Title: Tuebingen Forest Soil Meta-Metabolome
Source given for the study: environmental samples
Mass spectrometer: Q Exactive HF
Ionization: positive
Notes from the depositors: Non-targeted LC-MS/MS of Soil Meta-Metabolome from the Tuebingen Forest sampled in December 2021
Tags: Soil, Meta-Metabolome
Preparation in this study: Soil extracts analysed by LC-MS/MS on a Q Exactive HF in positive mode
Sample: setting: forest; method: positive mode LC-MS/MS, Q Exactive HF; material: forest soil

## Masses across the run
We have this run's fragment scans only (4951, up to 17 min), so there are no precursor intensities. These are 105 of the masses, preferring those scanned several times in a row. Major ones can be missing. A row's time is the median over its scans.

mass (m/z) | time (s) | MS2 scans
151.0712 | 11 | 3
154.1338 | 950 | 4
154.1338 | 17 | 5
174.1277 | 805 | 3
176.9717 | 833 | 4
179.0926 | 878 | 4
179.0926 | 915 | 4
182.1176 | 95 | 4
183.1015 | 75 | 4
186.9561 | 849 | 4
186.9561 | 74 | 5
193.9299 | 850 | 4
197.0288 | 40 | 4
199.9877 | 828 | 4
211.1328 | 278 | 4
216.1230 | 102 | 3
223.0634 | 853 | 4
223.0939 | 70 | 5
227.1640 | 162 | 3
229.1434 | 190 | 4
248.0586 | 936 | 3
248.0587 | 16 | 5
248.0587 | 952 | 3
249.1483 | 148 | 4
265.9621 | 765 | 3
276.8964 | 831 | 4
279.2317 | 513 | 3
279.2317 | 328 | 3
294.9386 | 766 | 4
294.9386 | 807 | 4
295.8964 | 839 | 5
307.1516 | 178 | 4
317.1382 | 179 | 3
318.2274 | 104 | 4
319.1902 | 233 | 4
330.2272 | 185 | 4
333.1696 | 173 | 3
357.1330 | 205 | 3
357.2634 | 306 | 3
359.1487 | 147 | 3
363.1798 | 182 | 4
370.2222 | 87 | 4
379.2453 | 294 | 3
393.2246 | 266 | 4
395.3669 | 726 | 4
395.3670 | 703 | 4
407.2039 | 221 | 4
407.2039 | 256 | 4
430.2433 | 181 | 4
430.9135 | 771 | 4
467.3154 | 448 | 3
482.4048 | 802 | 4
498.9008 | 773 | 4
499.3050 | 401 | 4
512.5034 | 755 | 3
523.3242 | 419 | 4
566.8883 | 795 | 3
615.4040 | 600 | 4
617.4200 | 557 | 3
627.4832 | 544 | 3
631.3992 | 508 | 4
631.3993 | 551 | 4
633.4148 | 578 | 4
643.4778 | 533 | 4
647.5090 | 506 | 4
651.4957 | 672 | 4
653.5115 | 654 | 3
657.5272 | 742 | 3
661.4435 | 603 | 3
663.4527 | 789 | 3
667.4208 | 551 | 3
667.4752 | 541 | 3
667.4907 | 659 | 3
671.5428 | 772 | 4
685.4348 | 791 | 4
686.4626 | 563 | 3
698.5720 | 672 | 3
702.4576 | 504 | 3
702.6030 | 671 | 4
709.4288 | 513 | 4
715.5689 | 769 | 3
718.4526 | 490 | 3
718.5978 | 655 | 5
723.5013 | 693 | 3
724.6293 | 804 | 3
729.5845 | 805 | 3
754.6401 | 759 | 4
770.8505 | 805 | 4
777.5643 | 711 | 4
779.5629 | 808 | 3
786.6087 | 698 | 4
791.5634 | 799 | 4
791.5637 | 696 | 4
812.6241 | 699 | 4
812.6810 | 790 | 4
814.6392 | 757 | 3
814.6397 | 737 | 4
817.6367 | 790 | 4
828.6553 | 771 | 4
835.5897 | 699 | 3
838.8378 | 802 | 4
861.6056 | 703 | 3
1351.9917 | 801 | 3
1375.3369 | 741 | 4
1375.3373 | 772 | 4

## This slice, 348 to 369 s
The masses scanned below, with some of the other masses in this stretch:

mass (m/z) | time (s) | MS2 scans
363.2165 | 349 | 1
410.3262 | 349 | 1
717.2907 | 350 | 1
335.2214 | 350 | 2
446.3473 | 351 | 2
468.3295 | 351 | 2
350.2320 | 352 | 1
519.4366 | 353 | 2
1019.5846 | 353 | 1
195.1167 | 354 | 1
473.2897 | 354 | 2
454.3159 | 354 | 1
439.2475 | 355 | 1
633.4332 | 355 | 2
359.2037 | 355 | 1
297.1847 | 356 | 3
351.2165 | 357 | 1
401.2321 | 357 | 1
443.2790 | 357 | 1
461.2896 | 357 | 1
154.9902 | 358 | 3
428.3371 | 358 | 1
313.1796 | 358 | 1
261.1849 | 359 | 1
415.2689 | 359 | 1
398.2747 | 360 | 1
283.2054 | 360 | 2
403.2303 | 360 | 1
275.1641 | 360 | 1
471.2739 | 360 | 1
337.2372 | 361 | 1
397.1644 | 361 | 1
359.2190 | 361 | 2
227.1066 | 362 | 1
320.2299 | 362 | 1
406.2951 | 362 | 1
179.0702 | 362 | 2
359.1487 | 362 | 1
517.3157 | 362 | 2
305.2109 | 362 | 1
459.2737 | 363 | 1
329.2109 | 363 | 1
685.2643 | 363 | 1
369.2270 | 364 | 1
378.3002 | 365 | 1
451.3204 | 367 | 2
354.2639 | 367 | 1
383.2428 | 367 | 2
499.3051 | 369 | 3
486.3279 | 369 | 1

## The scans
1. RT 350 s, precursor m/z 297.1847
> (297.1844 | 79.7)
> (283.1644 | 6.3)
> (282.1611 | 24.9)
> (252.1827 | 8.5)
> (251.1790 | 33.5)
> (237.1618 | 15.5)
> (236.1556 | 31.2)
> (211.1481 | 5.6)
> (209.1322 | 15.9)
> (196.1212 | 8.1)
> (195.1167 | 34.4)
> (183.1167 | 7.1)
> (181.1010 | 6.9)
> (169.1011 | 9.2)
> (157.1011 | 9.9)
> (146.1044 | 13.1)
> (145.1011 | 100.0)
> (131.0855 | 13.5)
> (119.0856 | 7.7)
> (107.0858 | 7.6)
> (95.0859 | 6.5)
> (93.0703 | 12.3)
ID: The ion is C20H25O2+. Likely class: Prenol lipids.
Peaks: 297.1844 precursor; 282.1611 C19H22O2+•; 251.1790 C19H23+ (loss of CH2O2); 236.1556 C18H20+•; 211.1481 C16H19+ (loss of C4H6O2); 209.1322 C16H17+ (loss of C4H8O2); 195.1167 C15H15+; 183.1167 C14H15+; 181.1010 C14H13+; 169.1011 C13H13+; 119.0856 C9H11+; 107.0858 C8H11+; 95.0859 C7H11+; 93.0703 C7H9+

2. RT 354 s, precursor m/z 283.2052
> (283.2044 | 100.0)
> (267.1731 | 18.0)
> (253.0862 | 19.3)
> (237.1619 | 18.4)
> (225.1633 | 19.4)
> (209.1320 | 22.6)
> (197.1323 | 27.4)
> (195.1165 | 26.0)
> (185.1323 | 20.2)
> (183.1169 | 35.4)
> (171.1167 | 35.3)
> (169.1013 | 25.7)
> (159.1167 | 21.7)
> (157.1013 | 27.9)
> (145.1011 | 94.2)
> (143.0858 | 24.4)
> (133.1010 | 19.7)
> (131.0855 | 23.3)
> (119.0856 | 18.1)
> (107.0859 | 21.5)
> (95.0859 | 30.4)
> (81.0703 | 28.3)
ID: The ion is C20H27O+.
Peaks: 283.2044 precursor; 225.1633 C17H21+ (loss of C3H6O); 209.1320 C16H17+ (loss of C4H10O); 197.1323 C15H17+ (loss of C5H10O); 195.1165 C15H15+ (loss of C5H12O); 185.1323 C14H17+ (loss of C6H10O); 183.1169 C14H15+; 169.1013 C13H13+; 143.0858 C11H11+; 119.0856 C9H11+; 107.0859 C8H11+; 95.0859 C7H11+; 81.0703 C6H9+

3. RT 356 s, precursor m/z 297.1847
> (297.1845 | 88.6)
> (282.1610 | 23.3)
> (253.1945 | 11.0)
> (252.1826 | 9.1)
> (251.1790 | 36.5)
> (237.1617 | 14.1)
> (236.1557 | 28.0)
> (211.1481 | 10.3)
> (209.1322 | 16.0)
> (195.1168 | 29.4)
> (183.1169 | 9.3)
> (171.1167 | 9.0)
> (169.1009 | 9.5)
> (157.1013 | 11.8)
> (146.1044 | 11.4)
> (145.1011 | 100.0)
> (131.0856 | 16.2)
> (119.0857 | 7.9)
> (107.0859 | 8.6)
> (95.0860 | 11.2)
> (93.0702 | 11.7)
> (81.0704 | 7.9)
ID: The ion is C20H25O2+. Likely class: Prenol lipids.
Peaks: 297.1845 precursor; 282.1610 C19H22O2+•; 253.1945 C19H25+ (loss of CO2); 251.1790 C19H23+ (loss of CH2O2); 236.1557 C18H20+•; 211.1481 C16H19+ (loss of C4H6O2); 209.1322 C16H17+ (loss of C4H8O2); 195.1168 C15H15+; 183.1169 C14H15+; 169.1009 C13H13+; 119.0857 C9H11+; 107.0859 C8H11+; 95.0860 C7H11+; 93.0702 C7H9+; 81.0704 C6H9+

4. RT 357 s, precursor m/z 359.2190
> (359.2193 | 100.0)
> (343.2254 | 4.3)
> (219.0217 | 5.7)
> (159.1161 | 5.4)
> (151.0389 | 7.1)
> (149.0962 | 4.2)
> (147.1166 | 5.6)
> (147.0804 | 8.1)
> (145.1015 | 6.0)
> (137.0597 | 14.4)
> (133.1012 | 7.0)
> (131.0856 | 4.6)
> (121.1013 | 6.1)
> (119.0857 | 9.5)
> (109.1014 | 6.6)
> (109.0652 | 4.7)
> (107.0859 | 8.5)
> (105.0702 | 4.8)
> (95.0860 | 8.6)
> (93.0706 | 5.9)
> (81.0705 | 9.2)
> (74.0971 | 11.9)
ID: Ion formula probably C20H32NaO4+.
Peaks: 359.2193 precursor; 151.0389 C8H7O3+; 147.0804 C10H11O+; 137.0597 C8H9O2+; 119.0857 C9H11+; 109.1014 C8H13+; 109.0652 C7H9O+; 107.0859 C8H11+; 105.0702 C8H9+; 95.0860 C7H11+; 93.0706 C7H9+; 81.0705 C6H9+

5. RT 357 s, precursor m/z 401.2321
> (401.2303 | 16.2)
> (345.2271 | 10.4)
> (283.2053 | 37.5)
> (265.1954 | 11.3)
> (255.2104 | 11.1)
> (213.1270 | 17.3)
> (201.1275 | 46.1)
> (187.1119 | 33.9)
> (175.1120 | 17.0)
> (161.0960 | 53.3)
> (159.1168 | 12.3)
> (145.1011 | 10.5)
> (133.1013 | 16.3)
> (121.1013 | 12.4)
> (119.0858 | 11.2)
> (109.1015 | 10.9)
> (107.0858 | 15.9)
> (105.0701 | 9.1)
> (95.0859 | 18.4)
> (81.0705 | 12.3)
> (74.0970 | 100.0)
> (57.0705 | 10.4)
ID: The ion is C24H33O5+.
Peaks: 401.2303 precursor; 283.2053 C20H27O+; 265.1954 C20H25+; 255.2104 C19H27+; 213.1270 C15H17O+; 201.1275 C14H17O+; 187.1119 C13H15O+; 175.1120 C12H15O+; 161.0960 C11H13O+; 119.0858 C9H11+; 109.1015 C8H13+; 107.0858 C8H11+; 105.0701 C8H9+; 95.0859 C7H11+; 81.0705 C6H9+; 57.0705 C4H9+

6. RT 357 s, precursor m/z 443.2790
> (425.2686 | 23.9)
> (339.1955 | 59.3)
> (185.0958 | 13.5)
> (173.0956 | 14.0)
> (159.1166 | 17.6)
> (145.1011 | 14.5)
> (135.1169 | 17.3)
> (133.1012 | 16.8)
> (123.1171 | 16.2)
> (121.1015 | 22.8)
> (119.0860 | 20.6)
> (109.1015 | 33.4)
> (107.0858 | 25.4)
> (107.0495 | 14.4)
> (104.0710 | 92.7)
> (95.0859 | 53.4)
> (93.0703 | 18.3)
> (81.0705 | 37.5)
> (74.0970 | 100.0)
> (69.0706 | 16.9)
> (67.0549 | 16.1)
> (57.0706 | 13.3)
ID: Ion formula probably C27H39O5+.
Peaks: 425.2686 C27H37O4+ (loss of H2O); 339.1955 C22H27O3+; 185.0958 C13H13O+; 173.0956 C12H13O+; 119.0860 C9H11+; 109.1015 C8H13+; 107.0858 C8H11+; 107.0495 C7H7O+; 95.0859 C7H11+; 93.0703 C7H9+; 81.0705 C6H9+; 69.0706 C5H9+; 67.0549 C5H7+; 57.0706 C4H9+

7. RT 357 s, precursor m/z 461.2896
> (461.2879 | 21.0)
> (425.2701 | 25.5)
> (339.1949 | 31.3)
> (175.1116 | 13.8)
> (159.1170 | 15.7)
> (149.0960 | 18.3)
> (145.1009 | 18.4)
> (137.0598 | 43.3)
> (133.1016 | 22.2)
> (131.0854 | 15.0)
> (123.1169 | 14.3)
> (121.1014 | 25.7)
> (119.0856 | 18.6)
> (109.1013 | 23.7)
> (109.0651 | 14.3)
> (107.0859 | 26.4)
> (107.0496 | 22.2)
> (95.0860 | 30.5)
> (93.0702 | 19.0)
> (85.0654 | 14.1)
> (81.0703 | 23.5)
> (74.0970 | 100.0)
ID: Ion formula probably C27H41O6+. This spectrum alone may not be enough to confirm it.
Peaks: 461.2879 precursor; 425.2701 C27H37O4+ (loss of 2 H2O); 175.1116 C12H15O+; 137.0598 C8H9O2+; 119.0856 C9H11+; 109.1013 C8H13+; 109.0651 C7H9O+; 107.0859 C8H11+; 107.0496 C7H7O+; 95.0860 C7H11+; 93.0702 C7H9+; 85.0654 C5H9O+; 81.0703 C6H9+

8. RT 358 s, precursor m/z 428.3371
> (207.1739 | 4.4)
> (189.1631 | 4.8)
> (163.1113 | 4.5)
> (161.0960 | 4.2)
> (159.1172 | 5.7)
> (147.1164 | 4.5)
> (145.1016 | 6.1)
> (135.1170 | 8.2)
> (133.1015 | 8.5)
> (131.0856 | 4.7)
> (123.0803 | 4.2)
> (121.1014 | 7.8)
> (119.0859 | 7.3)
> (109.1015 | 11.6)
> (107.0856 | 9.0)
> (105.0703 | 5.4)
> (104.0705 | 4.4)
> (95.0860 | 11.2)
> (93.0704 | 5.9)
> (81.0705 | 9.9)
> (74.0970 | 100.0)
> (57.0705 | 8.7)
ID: The ion is C24H46NO5+. Another ion of the same compound would help confirm this.
Peaks: 207.1739 C14H23O+; 189.1631 C14H21+; 163.1113 C11H15O+; 161.0960 C11H13O+; 123.0803 C8H11O+; 119.0859 C9H11+; 109.1015 C8H13+; 107.0856 C8H11+; 105.0703 C8H9+; 104.0705 C4H10NO2+; 95.0860 C7H11+; 93.0704 C7H9+; 81.0705 C6H9+; 74.0970 C4H12N+; 57.0705 C4H9+

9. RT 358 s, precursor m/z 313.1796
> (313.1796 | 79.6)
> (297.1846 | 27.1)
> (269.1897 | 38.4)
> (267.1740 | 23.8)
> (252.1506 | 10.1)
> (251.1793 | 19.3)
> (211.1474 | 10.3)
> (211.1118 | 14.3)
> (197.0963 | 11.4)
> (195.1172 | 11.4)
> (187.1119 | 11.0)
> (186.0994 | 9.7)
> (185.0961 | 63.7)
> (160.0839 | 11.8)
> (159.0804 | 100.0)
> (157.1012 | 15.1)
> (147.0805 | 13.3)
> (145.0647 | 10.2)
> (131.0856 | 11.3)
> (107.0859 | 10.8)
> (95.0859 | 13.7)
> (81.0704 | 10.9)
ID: The ion is C20H25O3+. Likely class: Prenol lipids.
Peaks: 313.1796 precursor; 269.1897 C19H25O+ (loss of CO2); 267.1740 C19H23O+ (loss of CH2O2); 252.1506 C18H20O+•; 251.1793 C19H23+ (loss of CH2O3); 211.1474 C16H19+; 211.1118 C15H15O+; 197.0963 C14H13O+; 195.1172 C15H15+; 187.1119 C13H15O+; 185.0961 C13H13O+; 159.0804 C11H11O+; 147.0805 C10H11O+; 145.0647 C10H9O+; 107.0859 C8H11+; 95.0859 C7H11+; 81.0704 C6H9+

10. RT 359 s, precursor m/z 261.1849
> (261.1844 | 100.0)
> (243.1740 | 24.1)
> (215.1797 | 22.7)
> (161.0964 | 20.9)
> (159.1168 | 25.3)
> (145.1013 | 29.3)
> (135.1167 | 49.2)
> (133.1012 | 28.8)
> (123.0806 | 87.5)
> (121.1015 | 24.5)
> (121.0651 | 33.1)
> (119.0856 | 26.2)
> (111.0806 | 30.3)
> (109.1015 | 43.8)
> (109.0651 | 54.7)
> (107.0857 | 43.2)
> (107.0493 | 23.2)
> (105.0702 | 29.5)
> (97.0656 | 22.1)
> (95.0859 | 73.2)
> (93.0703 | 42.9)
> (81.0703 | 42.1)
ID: The ion is C17H25O2+.
Peaks: 261.1844 precursor; 243.1740 C17H23O+ (loss of H2O); 215.1797 C16H23+ (loss of CH2O2); 161.0964 C11H13O+; 123.0806 C8H11O+; 121.0651 C8H9O+; 119.0856 C9H11+; 111.0806 C7H11O+; 109.1015 C8H13+; 109.0651 C7H9O+; 107.0857 C8H11+; 107.0493 C7H7O+; 105.0702 C8H9+; 97.0656 C6H9O+; 95.0859 C7H11+; 93.0703 C7H9+; 81.0703 C6H9+

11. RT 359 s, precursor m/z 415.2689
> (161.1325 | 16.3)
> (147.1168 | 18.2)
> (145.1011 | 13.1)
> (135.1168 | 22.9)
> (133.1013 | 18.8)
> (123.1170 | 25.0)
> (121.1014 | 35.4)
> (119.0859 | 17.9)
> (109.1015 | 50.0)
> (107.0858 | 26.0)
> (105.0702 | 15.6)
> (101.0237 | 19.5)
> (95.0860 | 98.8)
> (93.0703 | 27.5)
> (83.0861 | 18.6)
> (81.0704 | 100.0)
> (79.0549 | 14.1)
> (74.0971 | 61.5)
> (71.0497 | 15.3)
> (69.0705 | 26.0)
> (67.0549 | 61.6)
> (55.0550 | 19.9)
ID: Likely formula C22H38O7 ([M+H]+, ion C22H39O7+).
Peaks: 161.1325 C12H17+; 119.0859 C9H11+; 109.1015 C8H13+; 107.0858 C8H11+; 105.0702 C8H9+; 101.0237 C4H5O3+; 95.0860 C7H11+; 93.0703 C7H9+; 83.0861 C6H11+; 81.0704 C6H9+; 79.0549 C6H7+; 71.0497 C4H7O+; 69.0705 C5H9+; 67.0549 C5H7+; 55.0550 C4H7+

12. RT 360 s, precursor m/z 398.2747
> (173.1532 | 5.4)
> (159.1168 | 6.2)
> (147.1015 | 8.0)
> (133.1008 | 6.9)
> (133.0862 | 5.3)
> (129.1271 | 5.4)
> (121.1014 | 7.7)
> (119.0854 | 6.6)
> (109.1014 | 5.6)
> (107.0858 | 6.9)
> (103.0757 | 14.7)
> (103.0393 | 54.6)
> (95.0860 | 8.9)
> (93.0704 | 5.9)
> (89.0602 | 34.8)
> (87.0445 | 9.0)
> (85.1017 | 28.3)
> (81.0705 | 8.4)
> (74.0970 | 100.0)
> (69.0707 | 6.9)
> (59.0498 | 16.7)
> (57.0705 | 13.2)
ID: The ion is C18H40NO8+. A better scan would help confirm this.
Peaks: 173.1532 C10H21O2+; 147.1015 C7H15O3+; 129.1271 C8H17O+; 119.0854 C9H11+; 109.1014 C8H13+; 107.0858 C8H11+; 103.0757 C5H11O2+; 103.0393 C4H7O3+; 95.0860 C7H11+; 93.0704 C7H9+; 89.0602 C4H9O2+; 87.0445 C4H7O2+; 85.1017 C6H13+; 81.0705 C6H9+; 69.0707 C5H9+; 59.0498 C3H7O+; 57.0705 C4H9+

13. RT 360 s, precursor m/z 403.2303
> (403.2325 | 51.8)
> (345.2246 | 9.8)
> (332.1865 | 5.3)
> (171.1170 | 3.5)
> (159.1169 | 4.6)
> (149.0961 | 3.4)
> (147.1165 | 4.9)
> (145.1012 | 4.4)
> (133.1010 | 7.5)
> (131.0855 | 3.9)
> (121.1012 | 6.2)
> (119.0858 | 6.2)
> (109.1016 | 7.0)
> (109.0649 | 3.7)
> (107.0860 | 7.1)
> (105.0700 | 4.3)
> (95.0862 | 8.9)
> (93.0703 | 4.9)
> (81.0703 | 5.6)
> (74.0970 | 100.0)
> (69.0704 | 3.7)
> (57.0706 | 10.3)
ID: The ion is C18H36NaO8+. A better scan would help confirm this. Some main peaks are unassigned, so the spectrum may be mixed.

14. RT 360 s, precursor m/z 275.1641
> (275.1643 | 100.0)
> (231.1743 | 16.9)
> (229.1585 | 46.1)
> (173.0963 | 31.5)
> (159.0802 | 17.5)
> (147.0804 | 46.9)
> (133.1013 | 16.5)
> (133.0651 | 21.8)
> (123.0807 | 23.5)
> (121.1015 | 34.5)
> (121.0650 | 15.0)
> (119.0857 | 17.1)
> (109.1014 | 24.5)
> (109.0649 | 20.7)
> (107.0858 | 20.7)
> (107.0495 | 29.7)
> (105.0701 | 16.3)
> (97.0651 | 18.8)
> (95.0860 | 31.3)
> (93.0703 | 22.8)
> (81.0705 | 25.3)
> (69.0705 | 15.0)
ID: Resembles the [M+H]+ spectrum of 7-ethenyl-1,4a,7-trimethyl-6-oxo-2,3,4,8,8a,9,10,10a-octahydrophenanthrene-1-carboxylic acid (C=CC1(C)CC2CCC3C(C)(C(=O)O)CCCC3(C)C2=CC1=O, m/z 317.2111); the precursor differs by -C3H6. So [M+H]+ of C17H22O3. The scaffold is a hypothesis.
Peaks: 275.1643 precursor; 229.1585 C16H21O+ (loss of CH2O2); 173.0963 C12H13O+; 147.0804 C10H11O+; 133.0651 C9H9O+; 123.0807 C8H11O+; 121.0650 C8H9O+; 119.0857 C9H11+; 109.1014 C8H13+; 107.0858 C8H11+; 107.0495 C7H7O+; 105.0701 C8H9+; 97.0651 C6H9O+; 95.0860 C7H11+; 93.0703 C7H9+; 81.0705 C6H9+; 69.0705 C5H9+

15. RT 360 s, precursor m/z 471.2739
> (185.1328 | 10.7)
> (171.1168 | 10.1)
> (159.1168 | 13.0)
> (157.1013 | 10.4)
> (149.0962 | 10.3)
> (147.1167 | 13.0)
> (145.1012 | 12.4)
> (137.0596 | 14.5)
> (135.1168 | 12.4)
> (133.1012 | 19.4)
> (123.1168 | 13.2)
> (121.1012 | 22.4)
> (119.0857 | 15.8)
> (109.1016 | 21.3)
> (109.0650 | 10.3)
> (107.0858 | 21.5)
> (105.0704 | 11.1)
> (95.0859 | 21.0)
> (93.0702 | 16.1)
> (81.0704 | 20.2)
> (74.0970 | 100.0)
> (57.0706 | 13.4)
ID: Ion formula probably C28H39O6+. This spectrum alone may not be enough to confirm it.
Peaks: 185.1328 C14H17+; 137.0596 C8H9O2+; 119.0857 C9H11+; 109.1016 C8H13+; 109.0650 C7H9O+; 107.0858 C8H11+; 105.0704 C8H9+; 95.0859 C7H11+; 93.0702 C7H9+; 81.0704 C6H9+; 57.0706 C4H9+

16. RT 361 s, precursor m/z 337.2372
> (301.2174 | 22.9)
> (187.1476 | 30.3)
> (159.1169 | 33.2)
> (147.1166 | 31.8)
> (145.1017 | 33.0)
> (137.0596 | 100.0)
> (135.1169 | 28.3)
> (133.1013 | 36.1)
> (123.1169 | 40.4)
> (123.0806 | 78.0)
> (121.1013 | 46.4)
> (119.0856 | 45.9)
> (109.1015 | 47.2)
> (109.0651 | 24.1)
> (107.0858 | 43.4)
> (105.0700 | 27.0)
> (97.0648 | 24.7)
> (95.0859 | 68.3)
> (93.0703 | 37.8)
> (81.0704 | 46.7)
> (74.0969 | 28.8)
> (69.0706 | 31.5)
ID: The ion is C20H33O4+.
Peaks: 301.2174 C20H29O2+ (loss of 2 H2O); 187.1476 C14H19+; 137.0596 C8H9O2+; 123.0806 C8H11O+; 119.0856 C9H11+; 109.1015 C8H13+; 109.0651 C7H9O+; 107.0858 C8H11+; 105.0700 C8H9+; 97.0648 C6H9O+; 95.0859 C7H11+; 93.0703 C7H9+; 81.0704 C6H9+; 69.0706 C5H9+

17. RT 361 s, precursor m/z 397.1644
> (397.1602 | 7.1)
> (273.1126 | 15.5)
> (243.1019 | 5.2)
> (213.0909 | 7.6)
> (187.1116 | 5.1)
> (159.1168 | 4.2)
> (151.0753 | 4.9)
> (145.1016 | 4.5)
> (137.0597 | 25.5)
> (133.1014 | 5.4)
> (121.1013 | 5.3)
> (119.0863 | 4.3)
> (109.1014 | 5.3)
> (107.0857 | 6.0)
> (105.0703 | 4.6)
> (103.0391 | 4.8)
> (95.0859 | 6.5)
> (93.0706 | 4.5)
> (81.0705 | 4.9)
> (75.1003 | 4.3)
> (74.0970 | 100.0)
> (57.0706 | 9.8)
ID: Ion formula probably C23H25O6+. Some main peaks are unassigned, so the spectrum may be mixed.

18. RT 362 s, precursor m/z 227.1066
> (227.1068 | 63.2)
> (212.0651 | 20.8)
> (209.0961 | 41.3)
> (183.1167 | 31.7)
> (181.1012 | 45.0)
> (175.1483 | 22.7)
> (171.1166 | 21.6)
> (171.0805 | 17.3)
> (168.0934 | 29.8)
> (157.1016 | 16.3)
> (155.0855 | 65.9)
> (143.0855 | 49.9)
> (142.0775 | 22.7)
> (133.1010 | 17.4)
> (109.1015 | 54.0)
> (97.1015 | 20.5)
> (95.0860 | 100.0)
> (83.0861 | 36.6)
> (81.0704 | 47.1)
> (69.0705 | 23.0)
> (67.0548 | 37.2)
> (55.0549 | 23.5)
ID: The ion is C15H15O2+.
Peaks: 227.1068 precursor; 209.0961 C15H13O+ (loss of H2O); 183.1167 C14H15+ (loss of CO2); 181.1012 C14H13+ (loss of CH2O2); 171.0805 C12H11O+ (loss of C3H4O); 168.0934 C13H12+•; 155.0855 C12H11+ (loss of C3H4O2); 143.0855 C11H11+ (loss of C4H4O2); 142.0775 C11H10+•; 95.0860 C7H11+; 81.0704 C6H9+; 69.0705 C5H9+; 67.0548 C5H7+; 55.0549 C4H7+

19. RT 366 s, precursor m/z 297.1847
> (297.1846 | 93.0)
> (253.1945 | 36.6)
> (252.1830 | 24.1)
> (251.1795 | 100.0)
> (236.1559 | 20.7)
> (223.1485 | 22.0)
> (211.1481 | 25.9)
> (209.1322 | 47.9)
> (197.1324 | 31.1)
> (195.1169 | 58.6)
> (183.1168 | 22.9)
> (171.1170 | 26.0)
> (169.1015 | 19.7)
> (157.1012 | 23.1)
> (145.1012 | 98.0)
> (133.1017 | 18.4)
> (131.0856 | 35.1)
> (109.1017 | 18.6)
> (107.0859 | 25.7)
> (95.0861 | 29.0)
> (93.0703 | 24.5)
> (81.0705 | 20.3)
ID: The ion is C20H25O2+. Likely class: Prenol lipids.
Peaks: 297.1846 precursor; 253.1945 C19H25+ (loss of CO2); 251.1795 C19H23+ (loss of CH2O2); 236.1559 C18H20+•; 223.1485 C17H19+ (loss of C3H6O2); 211.1481 C16H19+ (loss of C4H6O2); 209.1322 C16H17+ (loss of C4H8O2); 197.1324 C15H17+; 195.1169 C15H15+; 183.1168 C14H15+; 169.1015 C13H13+; 109.1017 C8H13+; 107.0859 C8H11+; 95.0861 C7H11+; 93.0703 C7H9+; 81.0705 C6H9+

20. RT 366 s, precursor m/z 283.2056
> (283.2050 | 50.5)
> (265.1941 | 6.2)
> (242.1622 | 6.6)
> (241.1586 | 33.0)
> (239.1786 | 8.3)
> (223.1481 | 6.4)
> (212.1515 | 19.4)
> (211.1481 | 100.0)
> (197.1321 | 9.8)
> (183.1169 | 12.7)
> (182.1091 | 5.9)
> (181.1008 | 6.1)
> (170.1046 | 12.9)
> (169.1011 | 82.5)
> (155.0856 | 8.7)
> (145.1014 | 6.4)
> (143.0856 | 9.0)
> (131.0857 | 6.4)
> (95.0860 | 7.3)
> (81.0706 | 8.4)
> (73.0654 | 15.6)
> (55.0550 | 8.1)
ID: The ion is C20H27O+.
Peaks: 283.2050 precursor; 241.1586 C17H21O+ (loss of C3H6); 223.1481 C17H19+ (loss of C3H8O); 211.1481 C16H19+ (loss of C4H8O); 197.1321 C15H17+ (loss of C5H10O); 183.1169 C14H15+; 181.1008 C14H13+; 169.1011 C13H13+; 155.0856 C12H11+; 143.0856 C11H11+; 95.0860 C7H11+; 81.0706 C6H9+; 73.0654 C4H9O+; 55.0550 C4H7+

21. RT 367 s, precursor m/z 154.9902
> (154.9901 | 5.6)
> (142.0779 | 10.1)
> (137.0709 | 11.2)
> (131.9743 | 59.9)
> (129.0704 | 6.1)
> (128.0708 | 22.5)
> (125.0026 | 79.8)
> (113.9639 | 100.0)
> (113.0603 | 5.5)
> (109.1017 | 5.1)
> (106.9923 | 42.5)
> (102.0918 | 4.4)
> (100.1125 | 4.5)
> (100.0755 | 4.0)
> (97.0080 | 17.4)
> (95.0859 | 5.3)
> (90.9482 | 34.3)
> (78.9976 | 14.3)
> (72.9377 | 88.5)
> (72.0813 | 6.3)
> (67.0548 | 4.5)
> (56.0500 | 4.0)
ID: Likely iron adduct ion: FeC4H7N2O+.

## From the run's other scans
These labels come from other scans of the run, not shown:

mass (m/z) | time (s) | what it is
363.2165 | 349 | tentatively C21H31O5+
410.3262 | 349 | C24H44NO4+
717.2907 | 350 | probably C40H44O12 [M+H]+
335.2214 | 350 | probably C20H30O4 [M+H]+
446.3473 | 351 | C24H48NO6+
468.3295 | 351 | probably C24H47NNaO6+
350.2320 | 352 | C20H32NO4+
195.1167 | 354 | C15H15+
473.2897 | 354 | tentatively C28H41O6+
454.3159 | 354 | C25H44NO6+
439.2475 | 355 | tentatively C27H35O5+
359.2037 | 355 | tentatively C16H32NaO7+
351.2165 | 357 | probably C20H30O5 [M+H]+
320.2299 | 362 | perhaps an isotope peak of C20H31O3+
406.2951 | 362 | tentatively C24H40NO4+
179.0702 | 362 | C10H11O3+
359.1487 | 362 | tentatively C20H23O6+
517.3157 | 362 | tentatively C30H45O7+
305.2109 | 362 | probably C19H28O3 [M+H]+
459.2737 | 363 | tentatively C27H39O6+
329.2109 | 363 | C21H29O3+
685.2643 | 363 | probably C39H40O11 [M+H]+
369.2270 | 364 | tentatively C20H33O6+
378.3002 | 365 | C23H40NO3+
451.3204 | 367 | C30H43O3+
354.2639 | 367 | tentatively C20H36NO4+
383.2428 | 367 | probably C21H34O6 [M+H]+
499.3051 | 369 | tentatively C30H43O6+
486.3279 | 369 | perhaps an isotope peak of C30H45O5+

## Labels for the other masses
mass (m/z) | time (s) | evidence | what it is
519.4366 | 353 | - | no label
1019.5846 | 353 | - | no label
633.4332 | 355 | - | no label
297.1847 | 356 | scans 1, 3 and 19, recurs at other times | C20H25O2+ (perhaps background, or a peak's tail)
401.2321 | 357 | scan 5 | C24H33O5+
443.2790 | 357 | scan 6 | tentatively C27H39O5+
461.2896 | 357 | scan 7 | tentatively C27H41O6+
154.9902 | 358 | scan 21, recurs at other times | probably an iron adduct ion (perhaps background, or a peak's tail)
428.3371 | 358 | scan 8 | probably C24H46NO5+
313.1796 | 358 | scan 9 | C20H25O3+
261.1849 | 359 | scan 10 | C17H25O2+
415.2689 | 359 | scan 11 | probably C22H38O7 [M+H]+
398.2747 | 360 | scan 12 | probably C18H40NO8+
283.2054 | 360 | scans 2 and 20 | C20H27O+
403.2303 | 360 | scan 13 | probably C18H36NaO8+ (the spectrum may be mixed)
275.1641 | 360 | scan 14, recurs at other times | probably C17H22O3 [M+H]+ (perhaps background, or a peak's tail)
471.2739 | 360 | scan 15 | tentatively C28H39O6+
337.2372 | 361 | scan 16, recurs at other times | C20H33O4+ (perhaps background, or a peak's tail)
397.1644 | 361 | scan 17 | tentatively C23H25O6+ (the spectrum may be mixed)
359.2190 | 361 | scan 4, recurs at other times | tentatively C20H32NaO4+ (perhaps background, or a peak's tail)
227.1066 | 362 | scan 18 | C15H15O2+